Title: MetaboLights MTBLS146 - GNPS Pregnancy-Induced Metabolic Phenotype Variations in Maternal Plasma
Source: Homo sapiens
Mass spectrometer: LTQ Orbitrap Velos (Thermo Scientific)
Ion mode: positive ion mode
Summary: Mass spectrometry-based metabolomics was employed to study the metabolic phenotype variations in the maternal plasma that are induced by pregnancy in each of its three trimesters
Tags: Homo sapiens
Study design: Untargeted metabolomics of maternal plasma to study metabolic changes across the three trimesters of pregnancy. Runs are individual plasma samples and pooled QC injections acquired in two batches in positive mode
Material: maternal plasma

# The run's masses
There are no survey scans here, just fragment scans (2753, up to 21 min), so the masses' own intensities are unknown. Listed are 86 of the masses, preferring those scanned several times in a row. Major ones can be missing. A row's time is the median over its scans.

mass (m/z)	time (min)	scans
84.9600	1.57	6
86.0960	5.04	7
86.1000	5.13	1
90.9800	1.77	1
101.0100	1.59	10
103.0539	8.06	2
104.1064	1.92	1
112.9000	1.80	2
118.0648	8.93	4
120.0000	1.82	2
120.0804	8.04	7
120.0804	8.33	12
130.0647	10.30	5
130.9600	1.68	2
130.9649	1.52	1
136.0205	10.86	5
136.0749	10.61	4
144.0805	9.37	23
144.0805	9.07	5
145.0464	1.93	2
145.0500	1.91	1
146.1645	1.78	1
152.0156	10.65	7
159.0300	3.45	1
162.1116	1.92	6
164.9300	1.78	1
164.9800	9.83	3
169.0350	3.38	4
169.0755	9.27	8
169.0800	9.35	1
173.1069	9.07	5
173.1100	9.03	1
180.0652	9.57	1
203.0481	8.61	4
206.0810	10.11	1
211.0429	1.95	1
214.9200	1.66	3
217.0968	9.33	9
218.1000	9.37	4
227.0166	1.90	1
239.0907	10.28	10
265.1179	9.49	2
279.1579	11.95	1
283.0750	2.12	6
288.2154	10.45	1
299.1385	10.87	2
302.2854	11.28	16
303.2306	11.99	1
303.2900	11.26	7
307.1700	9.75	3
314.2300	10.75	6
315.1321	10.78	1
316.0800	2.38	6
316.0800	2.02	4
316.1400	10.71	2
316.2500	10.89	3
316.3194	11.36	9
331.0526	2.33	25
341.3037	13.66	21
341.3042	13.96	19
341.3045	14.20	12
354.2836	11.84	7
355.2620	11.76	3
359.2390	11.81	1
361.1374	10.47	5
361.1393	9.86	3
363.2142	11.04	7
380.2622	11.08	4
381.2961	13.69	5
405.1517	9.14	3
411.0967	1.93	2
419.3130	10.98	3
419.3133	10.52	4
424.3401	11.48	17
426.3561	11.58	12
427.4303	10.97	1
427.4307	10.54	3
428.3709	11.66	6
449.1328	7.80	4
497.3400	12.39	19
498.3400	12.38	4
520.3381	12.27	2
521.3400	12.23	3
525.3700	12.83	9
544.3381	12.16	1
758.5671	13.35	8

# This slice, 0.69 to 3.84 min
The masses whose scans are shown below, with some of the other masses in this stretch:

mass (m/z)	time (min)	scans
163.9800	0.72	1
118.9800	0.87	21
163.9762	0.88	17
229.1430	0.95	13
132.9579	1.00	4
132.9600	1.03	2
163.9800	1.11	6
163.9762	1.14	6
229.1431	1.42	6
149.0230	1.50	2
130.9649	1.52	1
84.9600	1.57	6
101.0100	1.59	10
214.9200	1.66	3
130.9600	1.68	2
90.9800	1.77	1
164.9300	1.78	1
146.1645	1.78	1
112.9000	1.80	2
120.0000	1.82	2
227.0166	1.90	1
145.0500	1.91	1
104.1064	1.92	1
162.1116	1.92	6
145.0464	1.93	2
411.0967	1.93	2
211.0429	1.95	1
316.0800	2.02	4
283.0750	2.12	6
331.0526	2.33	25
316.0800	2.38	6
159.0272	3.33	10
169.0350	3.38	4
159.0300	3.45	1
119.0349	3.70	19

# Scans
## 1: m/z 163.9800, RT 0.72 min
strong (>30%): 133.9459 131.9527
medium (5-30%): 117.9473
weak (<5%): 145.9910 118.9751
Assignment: Likely inorganic or metal-containing ion.

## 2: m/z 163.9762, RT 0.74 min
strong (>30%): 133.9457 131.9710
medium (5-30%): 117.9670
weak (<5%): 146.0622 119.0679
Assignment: Likely inorganic or metal-containing ion.

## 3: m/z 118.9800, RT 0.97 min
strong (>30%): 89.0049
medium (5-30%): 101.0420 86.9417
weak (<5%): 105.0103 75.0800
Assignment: Likely inorganic or metal-containing ion. This scan alone may not settle the call.

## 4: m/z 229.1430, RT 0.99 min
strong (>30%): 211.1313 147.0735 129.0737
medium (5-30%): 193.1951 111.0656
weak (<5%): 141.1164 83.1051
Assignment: Best ion formula, uncertain: C12H21O4+. This scan alone may not settle the call.
Peaks:
211.1313: C12H19O3+

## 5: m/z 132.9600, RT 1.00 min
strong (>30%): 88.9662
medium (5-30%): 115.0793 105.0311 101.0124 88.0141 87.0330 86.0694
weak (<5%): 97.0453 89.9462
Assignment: Likely inorganic or metal-containing ion. This scan alone may not settle the call.

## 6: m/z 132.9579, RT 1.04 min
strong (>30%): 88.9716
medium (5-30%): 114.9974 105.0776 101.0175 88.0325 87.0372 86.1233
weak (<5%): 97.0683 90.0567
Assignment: Likely inorganic or metal-containing ion. This scan alone may not settle the call.

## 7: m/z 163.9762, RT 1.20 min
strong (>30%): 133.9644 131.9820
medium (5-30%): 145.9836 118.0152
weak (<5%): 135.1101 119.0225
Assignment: Likely inorganic or metal-containing ion. This scan alone may not settle the call.

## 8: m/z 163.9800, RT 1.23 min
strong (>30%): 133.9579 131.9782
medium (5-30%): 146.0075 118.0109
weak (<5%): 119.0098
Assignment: Likely inorganic or metal-containing ion. This scan alone may not settle the call.

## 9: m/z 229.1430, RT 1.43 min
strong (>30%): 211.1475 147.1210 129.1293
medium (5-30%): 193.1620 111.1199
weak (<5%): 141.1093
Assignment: Best ion formula, uncertain: C12H21O4+. This scan alone may not settle the call. Some main peaks are unassigned, so the spectrum may be mixed.

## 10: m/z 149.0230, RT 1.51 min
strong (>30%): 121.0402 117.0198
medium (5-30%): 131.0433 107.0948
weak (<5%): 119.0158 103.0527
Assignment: Best ion formula, uncertain: C8H5O3+. This scan alone may not settle the call. Some main peaks are unassigned, so the spectrum may be mixed.

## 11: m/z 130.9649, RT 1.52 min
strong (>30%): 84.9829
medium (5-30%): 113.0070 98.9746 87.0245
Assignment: Likely inorganic or metal-containing ion. This scan alone may not settle the call.

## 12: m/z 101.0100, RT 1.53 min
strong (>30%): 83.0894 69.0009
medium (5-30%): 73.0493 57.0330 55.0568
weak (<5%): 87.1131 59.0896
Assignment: Likely inorganic or metal-containing ion. This scan alone may not settle the call.

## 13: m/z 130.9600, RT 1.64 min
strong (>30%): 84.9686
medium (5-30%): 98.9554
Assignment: Likely inorganic or metal-containing ion.

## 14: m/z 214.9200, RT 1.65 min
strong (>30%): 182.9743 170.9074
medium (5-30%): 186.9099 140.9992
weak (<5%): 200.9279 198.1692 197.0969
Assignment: Likely inorganic or metal-containing ion.

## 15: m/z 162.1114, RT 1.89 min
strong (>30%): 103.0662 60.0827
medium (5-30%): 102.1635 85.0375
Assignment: Best ion formula, uncertain: C7H16NO3+. Some main peaks are unassigned, so the spectrum may be mixed.

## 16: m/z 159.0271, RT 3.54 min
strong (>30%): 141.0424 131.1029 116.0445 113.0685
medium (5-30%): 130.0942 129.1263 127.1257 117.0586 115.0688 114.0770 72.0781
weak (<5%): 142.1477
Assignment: Best ion formula, uncertain: C5H4N4NaO+. Another ion of the same compound would help confirm this. Some main peaks are unassigned, so the spectrum may be mixed.

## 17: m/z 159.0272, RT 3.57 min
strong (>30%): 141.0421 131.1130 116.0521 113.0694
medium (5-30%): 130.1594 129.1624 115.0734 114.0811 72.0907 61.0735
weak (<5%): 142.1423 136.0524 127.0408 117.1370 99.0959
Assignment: Best ion formula, uncertain: C5H4N4NaO+. Another ion of the same compound would help confirm this. Some main peaks are unassigned, so the spectrum may be mixed.

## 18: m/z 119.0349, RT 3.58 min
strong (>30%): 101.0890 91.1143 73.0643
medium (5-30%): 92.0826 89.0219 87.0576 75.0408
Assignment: Best ion formula, uncertain: C5H3N4+. Another ion of the same compound would help confirm this. Some main peaks are unassigned, so the spectrum may be mixed.

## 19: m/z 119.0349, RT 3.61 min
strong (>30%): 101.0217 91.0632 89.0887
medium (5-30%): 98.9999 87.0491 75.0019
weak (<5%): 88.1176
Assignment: Best ion formula, uncertain: C4H7O4+. Another ion of the same compound would help confirm this. Some main peaks are unassigned, so the spectrum may be mixed.

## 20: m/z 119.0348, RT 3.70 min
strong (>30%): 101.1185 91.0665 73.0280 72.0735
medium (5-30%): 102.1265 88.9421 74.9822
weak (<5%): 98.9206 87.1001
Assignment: Best ion formula, uncertain: C4H7O4+. Another ion of the same compound would help confirm this. Some main peaks are unassigned, so the spectrum may be mixed.

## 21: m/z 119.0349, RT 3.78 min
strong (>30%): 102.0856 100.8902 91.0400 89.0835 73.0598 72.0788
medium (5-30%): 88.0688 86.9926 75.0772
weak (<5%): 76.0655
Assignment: Best ion formula, uncertain: C5H3N4+. Another ion of the same compound would help confirm this. Some main peaks are unassigned, so the spectrum may be mixed.

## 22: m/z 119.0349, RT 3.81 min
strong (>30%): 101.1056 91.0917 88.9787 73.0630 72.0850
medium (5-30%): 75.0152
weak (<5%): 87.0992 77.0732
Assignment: Best ion formula, uncertain: C5H3N4+. Another ion of the same compound would help confirm this. Some main peaks are unassigned, so the spectrum may be mixed.

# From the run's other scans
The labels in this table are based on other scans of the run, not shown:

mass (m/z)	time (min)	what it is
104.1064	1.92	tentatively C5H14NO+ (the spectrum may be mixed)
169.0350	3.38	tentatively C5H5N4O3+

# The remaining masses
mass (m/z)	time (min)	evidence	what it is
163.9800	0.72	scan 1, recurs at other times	probably an inorganic or metal-containing ion (perhaps background, or a peak's tail)
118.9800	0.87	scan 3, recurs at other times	probably an inorganic or metal-containing ion (perhaps background, or a peak's tail)
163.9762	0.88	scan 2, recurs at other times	probably an inorganic or metal-containing ion (perhaps background, or a peak's tail)
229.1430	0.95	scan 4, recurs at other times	tentatively C12H21O4+ (perhaps background, or a peak's tail)
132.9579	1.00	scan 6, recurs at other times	probably an inorganic or metal-containing ion (perhaps background, or a peak's tail)
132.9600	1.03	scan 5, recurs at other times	probably an inorganic or metal-containing ion (perhaps background, or a peak's tail)
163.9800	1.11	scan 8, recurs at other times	probably an inorganic or metal-containing ion (perhaps background, or a peak's tail)
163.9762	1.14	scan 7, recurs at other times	probably an inorganic or metal-containing ion (perhaps background, or a peak's tail)
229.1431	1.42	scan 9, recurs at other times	tentatively C12H21O4+ (the spectrum may be mixed) (perhaps background, or a peak's tail)
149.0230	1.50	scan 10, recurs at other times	tentatively C8H5O3+ (the spectrum may be mixed) (perhaps background, or a peak's tail)
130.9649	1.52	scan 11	probably an inorganic or metal-containing ion
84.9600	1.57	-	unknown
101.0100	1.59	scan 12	probably an inorganic or metal-containing ion
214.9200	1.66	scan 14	probably an inorganic or metal-containing ion
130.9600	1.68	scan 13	probably an inorganic or metal-containing ion
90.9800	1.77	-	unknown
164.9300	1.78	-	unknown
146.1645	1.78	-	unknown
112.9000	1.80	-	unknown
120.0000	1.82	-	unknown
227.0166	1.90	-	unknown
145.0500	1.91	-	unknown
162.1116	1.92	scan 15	tentatively C7H16NO3+ (the spectrum may be mixed)
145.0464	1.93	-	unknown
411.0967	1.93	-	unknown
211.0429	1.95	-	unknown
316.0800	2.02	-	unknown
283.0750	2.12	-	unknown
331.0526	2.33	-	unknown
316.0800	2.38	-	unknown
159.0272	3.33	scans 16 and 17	tentatively C5H4N4NaO+ (the spectrum may be mixed)
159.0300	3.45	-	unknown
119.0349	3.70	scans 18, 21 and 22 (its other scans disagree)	tentatively C5H3N4+ (the spectrum may be mixed)